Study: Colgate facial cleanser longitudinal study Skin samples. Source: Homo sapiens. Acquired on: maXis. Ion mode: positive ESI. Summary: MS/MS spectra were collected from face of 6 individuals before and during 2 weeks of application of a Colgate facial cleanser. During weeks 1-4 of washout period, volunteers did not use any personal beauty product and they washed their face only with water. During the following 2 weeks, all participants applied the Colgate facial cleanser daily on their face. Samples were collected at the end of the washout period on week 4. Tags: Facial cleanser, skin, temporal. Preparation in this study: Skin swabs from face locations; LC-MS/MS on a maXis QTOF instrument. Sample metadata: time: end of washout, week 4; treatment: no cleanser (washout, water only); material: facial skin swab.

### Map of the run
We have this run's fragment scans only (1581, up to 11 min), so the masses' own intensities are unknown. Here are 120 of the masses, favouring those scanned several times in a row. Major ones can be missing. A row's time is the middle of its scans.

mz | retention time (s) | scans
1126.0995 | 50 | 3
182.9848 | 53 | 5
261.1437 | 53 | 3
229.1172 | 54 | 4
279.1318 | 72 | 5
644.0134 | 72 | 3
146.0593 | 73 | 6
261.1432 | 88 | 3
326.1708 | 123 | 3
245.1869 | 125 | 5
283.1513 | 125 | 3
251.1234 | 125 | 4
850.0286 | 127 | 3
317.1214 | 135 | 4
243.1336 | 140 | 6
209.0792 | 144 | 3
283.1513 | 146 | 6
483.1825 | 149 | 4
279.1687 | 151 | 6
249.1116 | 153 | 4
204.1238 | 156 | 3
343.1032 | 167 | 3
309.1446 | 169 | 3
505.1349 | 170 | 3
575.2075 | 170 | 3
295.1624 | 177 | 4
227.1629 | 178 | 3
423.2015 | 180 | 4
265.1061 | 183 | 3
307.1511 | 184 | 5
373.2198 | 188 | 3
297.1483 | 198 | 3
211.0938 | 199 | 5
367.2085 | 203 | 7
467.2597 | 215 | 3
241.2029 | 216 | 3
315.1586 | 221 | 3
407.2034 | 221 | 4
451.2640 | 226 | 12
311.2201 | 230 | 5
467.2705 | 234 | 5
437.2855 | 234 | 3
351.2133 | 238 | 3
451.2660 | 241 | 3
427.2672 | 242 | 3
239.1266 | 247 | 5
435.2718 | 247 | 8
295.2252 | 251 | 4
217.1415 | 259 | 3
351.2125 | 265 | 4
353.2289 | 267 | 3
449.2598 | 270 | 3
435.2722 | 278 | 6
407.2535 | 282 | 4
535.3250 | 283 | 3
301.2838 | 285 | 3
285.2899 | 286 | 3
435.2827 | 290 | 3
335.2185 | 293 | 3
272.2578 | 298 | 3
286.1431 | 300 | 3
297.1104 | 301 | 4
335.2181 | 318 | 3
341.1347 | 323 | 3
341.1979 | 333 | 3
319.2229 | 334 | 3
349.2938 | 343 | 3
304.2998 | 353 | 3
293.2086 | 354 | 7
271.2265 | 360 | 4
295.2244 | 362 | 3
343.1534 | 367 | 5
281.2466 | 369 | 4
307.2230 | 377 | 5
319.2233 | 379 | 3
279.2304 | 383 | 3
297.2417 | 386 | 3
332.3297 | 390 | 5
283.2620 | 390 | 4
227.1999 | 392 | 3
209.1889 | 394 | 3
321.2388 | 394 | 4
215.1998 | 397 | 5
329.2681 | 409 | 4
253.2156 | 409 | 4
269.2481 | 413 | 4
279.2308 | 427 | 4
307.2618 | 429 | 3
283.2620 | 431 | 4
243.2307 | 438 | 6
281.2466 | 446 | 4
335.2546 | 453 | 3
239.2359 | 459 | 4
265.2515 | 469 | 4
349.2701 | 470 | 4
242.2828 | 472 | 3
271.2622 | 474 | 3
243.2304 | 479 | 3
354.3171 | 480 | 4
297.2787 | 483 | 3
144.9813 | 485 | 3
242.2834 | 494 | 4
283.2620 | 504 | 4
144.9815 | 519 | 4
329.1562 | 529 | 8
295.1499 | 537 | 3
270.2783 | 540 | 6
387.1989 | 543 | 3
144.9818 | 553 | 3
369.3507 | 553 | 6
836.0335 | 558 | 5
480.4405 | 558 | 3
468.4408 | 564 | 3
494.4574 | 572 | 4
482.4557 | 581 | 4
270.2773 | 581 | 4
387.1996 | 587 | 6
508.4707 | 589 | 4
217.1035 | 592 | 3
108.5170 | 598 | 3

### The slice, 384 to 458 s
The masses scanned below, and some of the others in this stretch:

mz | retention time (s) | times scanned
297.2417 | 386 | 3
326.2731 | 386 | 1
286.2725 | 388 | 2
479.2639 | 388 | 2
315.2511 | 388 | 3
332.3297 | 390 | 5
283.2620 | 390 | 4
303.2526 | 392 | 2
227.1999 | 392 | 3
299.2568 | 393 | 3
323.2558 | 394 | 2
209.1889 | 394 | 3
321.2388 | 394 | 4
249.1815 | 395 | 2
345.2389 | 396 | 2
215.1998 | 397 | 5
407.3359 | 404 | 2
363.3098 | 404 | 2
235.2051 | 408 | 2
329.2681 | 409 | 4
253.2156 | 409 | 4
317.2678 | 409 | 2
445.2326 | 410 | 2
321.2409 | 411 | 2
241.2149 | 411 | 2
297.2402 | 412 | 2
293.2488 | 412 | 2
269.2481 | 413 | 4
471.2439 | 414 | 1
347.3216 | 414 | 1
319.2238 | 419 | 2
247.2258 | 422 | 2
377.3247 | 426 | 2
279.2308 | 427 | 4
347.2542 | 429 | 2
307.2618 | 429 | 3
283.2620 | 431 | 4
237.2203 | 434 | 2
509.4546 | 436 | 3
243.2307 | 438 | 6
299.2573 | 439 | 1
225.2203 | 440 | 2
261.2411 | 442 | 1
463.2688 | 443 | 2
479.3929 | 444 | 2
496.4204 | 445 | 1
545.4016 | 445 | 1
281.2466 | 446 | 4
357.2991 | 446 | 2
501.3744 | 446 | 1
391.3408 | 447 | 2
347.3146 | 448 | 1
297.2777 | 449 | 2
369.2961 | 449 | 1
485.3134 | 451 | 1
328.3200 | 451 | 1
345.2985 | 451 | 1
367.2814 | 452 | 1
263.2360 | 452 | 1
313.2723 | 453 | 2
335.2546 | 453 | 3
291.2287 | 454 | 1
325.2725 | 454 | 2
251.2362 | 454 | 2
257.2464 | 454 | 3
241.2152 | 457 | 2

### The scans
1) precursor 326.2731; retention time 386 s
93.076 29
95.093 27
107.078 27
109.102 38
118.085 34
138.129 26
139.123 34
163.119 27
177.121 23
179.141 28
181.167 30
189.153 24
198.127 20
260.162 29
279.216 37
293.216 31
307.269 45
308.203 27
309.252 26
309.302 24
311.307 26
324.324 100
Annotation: By mass alone: 118.085 C5H12NO2+, 109.102 C8H13+. Formula: undetermined. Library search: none.

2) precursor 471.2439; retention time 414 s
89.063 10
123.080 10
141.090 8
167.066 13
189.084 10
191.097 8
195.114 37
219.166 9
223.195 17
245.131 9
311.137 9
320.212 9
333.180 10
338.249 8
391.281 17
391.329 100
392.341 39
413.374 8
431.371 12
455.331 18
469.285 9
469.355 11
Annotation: Formula: undetermined. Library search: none.

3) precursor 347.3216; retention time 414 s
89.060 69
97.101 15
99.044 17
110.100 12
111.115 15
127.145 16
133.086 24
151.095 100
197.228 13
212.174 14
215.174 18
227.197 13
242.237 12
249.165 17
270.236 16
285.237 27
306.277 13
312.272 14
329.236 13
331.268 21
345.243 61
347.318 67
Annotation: By mass alone: 97.101 C7H13+, 89.060 C4H9O2+. Possible markers: 89.060 (polyethylene glycol unit). Formula: undetermined. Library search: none.

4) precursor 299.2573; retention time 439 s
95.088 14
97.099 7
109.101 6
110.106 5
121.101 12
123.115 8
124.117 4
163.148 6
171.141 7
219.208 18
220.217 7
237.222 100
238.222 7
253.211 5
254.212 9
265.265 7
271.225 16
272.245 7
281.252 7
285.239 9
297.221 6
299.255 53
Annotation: The ion is C18H35O3+. This scan alone may not settle the call.
Peak assignments: 109.101 C8H13+ | 121.101 C9H13+ | 163.148 C12H19+ | 237.222 C16H29O+ (loss of C2H6O2) | 271.225 C16H31O3+ (loss of C2H4) | 299.255 precursor

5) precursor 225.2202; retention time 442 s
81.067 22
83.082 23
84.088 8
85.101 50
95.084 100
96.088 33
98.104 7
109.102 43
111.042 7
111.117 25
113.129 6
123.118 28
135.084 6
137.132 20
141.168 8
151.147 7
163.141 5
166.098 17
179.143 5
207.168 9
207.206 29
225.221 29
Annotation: The ion is C15H29O+. This scan alone may not settle the call.
Chance of each structure for C15H30O2 [M+H-H2O]+: Pentadecanoic acid, CCCCCCCCCCCCCCC(=O)O (18%) | 2-hydroxypentadecan-4-one, CCCCCCCCCCCC(=O)CC(C)O (7%) | 1-hydroxypentadecan-4-one, CCCCCCCCCCCC(=O)CCCO (5%) | not listed (70%)
Peak assignments: 85.101 C6H13+ | 95.084 C7H11+ | 109.102 C8H13+ | 111.117 C8H15+ | 123.118 C9H15+ | 137.132 C10H17+ (loss of C5H12O) | 151.147 C11H19+ (loss of C4H10O) | 225.221 precursor

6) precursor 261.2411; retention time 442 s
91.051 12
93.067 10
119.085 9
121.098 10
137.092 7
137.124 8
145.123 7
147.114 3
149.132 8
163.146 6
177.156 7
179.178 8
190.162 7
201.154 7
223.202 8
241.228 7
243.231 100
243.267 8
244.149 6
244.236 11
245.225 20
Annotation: Tentative composition C15H33O3+. This scan alone may not settle the call.
Peak assignments: 145.123 C8H17O2+ | 179.178 C13H23+ | 243.231 C15H31O2+ (loss of H2O)

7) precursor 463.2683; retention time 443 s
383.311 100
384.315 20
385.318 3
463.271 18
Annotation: Likely 2-[2-(2-pentadecoxyethoxy)ethoxy]ethyl hydrogen sulfate, CCCCCCCCCCCCCCCOCCOCCOCCOS(=O)(=O)O or a close isomer (C21H44O7S, [M+Na]+). Class: Organic sulfuric acids and derivatives.
Peak assignments: 383.311 C21H44NaO4+ (loss of SO3) | 463.271 precursor

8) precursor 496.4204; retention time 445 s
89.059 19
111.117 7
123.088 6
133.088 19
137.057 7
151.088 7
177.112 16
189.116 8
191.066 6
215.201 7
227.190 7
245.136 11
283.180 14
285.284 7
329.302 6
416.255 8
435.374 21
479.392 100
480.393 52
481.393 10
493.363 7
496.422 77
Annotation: Likely formula C26H54O7 ([M+NH4]+, ion C26H58NO7+). This scan alone may not settle the call.
Chance of each structure for C26H54O7 [M+NH4]+: 3,6,9,12,15,18-Hexaoxadotriacontan-1-ol, CCCCCCCCCCCCCCOCCOCCOCCOCCOCCOCCO (24%) | not listed (76%)
Peak assignments: 111.117 C8H15+ | 215.201 C13H27O2+ | 245.136 C12H21O5+ | 479.392 C26H55O7+ (loss of NH3) | 496.422 precursor

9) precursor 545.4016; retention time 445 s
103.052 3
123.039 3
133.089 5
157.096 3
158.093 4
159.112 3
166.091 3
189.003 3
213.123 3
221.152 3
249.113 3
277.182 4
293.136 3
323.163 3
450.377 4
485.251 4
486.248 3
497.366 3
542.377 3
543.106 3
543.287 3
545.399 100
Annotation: Tentative composition C28H58NaO8+. Another ion of the same compound would help confirm this.

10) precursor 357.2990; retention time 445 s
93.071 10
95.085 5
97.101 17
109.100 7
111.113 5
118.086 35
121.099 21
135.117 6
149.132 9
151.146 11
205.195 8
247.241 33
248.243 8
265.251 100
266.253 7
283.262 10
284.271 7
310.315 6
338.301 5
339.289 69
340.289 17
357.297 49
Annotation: Likely formula C21H40O4 ([M+H]+, ion C21H41O4+). Class: Glycerolipids.
Peak assignments: 93.071 C7H9+ | 95.085 C7H11+ | 97.101 C7H13+ | 109.100 C8H13+ | 135.117 C10H15+ | 149.132 C11H17+ | 247.241 C18H31+ | 265.251 C18H33O+ (loss of C3H8O3) | 283.262 C18H35O2+ (loss of C3H6O2) | 339.289 C21H39O3+ (loss of H2O) | 357.297 precursor

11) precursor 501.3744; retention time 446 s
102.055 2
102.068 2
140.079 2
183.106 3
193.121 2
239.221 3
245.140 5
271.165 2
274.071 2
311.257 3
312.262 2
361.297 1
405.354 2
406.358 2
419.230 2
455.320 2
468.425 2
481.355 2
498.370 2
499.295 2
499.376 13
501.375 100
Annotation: Elutes with scan 8, and together they fit one molecule, C26H54O7, as [M+NH4]+ there and [M+Na]+ here. So this ion is probably C26H54NaO7+.

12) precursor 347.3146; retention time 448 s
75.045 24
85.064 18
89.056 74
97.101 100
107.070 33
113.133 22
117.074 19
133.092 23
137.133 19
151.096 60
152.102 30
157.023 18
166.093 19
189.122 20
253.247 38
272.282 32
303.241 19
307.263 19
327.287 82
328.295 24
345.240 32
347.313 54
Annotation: The ion is C20H43O4+. This scan alone may not settle the call.

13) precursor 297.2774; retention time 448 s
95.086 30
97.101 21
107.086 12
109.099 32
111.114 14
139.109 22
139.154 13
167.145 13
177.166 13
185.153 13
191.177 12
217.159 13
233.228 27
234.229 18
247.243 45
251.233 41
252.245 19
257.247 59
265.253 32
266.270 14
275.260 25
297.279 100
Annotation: The ion is C19H37O2+.

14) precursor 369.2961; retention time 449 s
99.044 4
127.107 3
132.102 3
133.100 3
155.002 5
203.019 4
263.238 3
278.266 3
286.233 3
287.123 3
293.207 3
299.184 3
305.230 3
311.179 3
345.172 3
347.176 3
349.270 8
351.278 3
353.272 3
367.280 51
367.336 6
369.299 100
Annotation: Tentative composition C22H41O4+. This scan alone may not settle the call.

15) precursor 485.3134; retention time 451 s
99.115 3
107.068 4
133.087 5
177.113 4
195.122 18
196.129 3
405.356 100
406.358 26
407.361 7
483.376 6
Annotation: Tentatively CCCCCCCCCCCCCCCOCCOCCOCCOCCOS(=O)(=O)O or a related isomer (C23H48O8S, [M+H]+). Class: Organic sulfuric acids and derivatives.
Peak assignments: 133.087 C6H13O3+ | 195.122 C8H19O5+ | 405.356 C23H49O5+ (loss of SO3)

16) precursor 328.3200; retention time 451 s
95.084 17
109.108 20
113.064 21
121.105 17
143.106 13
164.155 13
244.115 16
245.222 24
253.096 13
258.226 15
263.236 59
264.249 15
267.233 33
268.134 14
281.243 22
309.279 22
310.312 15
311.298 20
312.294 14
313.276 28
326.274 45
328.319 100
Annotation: Tentative composition C20H42NO2+. Much of the strong signal is not assigned to this ion.

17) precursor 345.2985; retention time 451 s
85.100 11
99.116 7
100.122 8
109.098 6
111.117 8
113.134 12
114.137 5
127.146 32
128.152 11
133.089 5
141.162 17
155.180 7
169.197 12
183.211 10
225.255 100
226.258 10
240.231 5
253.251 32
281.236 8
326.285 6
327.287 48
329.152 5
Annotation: The ion is C20H41O4+. This scan alone may not settle the call. Much of the strong signal is not assigned to this ion.

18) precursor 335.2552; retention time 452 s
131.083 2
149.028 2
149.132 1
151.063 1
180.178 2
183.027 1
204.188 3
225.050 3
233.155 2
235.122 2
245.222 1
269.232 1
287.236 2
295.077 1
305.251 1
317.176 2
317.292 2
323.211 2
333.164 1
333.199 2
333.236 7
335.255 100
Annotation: Tentative composition C21H35O3+. This scan alone may not settle the call.

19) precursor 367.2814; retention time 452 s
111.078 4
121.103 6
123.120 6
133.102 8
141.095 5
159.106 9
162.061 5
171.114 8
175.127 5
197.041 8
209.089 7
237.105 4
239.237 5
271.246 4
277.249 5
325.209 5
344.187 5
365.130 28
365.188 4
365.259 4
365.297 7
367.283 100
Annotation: The ion is C20H40NaO4+. Another ion of the same compound would help confirm this.

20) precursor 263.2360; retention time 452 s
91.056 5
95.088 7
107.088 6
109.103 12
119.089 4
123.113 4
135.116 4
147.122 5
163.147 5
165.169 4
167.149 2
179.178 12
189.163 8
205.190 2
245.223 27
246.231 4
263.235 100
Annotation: The ion is C18H31O+. This scan alone may not settle the call.

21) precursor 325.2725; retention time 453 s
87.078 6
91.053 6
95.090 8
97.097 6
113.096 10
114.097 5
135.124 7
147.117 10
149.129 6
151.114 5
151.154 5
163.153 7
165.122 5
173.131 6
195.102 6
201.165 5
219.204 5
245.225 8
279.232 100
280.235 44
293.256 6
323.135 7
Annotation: Mass differences fit C2H6O to 279.232. Formula: undetermined. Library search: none.

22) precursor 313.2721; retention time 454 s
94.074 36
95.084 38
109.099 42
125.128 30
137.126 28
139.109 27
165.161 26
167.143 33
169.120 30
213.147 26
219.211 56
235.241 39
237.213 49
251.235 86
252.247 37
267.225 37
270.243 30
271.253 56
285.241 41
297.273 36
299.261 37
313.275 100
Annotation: Tentative composition C19H37O3+. Much of the strong signal is not assigned to this ion.

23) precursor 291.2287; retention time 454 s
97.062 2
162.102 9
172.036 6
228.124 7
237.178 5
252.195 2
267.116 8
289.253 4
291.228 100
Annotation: The ion is C17H32NaO2+. Another ion of the same compound would help confirm this.

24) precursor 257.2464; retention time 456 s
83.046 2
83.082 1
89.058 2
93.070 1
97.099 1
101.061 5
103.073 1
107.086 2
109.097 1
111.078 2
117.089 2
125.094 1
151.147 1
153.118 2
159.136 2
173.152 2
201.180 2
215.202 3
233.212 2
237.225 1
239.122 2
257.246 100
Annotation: The ion is C16H33O2+.

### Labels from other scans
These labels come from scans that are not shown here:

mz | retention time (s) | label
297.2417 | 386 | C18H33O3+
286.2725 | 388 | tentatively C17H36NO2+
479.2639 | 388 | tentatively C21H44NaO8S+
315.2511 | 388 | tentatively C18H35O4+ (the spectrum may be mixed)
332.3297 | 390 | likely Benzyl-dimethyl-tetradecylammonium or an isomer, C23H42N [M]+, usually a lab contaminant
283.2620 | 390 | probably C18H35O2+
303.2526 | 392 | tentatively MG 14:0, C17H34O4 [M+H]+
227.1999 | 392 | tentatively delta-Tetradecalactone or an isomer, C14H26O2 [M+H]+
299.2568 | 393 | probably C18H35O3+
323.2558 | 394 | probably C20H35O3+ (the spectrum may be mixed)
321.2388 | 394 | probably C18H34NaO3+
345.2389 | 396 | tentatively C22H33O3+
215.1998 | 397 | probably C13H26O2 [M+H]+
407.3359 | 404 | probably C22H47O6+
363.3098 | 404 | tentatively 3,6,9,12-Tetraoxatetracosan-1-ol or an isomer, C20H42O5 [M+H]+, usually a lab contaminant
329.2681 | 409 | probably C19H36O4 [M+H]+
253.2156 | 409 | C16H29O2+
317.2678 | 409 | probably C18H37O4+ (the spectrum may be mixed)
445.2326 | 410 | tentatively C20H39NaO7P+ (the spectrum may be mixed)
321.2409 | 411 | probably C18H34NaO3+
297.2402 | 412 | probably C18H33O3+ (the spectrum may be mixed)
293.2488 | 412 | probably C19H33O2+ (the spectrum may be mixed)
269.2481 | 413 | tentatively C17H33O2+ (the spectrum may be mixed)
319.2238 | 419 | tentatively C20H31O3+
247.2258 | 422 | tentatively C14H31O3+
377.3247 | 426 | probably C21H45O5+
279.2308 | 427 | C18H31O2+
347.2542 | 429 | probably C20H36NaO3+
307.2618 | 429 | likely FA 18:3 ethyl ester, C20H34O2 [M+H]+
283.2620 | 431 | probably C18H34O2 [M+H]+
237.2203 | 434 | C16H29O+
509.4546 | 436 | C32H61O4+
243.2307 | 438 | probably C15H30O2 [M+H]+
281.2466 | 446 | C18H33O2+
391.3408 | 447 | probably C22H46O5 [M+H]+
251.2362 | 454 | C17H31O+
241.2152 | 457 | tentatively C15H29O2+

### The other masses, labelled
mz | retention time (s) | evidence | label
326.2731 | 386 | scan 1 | unlabelled
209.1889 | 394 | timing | probably [M+H-H2O]+ of the molecule that gives 227.1999 (tentatively delta-Tetradecalactone or an isomer)
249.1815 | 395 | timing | probably [M+Na]+ of the molecule that gives 227.1999 (tentatively delta-Tetradecalactone or an isomer)
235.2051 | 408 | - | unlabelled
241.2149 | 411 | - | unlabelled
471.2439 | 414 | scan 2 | unlabelled
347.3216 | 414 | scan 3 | unlabelled
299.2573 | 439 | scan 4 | probably C18H35O3+
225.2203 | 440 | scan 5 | probably C15H29O+
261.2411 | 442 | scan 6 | tentatively C15H33O3+
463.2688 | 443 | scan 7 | likely 2-[2-(2-pentadecoxyethoxy)ethoxy]ethyl hydrogen sulfate or an isomer, C21H44O7S [M+Na]+, usually a lab contaminant
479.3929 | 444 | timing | probably [M+H]+ of the molecule that gives 496.4204 (C26H54O7)
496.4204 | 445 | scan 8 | probably C26H54O7 [M+NH4]+
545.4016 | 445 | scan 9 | tentatively C28H58NaO8+
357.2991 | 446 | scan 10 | probably C21H40O4 [M+H]+
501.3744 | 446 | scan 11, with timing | probably [M+Na]+ of the molecule that gives 496.4204 (C26H54O7)
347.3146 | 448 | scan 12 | probably C20H43O4+
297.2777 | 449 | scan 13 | probably C19H37O2+
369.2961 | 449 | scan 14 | tentatively C22H41O4+
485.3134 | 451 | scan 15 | tentatively CCCCCCCCCCCCCCCOCCOCCOCCOCCOS(=O)(=O)O or an isomer, C23H48O8S [M+H]+, usually a lab contaminant
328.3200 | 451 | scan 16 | tentatively C20H42NO2+ (the spectrum may be mixed)
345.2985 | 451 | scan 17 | probably C20H41O4+ (the spectrum may be mixed)
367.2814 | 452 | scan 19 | probably C20H40NaO4+
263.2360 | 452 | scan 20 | probably C18H31O+
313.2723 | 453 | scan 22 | tentatively C19H37O3+ (the spectrum may be mixed)
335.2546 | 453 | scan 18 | tentatively C21H35O3+
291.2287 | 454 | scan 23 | probably C17H32NaO2+
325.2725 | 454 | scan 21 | unlabelled
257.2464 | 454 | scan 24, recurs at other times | probably C16H33O2+ (perhaps background, or a peak's tail)

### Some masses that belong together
- At 392 s, 3 masses probably come from one molecule, tentatively delta-Tetradecalactone or an isomer (C14H26O2): 227.1999 [M+H]+, 249.1815 [M+Na]+ and 209.1889 [M+H-H2O]+.
- At 445 s, 3 masses probably come from one molecule, C26H54O7: 496.4204 [M+NH4]+, 479.3929 [M+H]+ and 501.3744 [M+Na]+.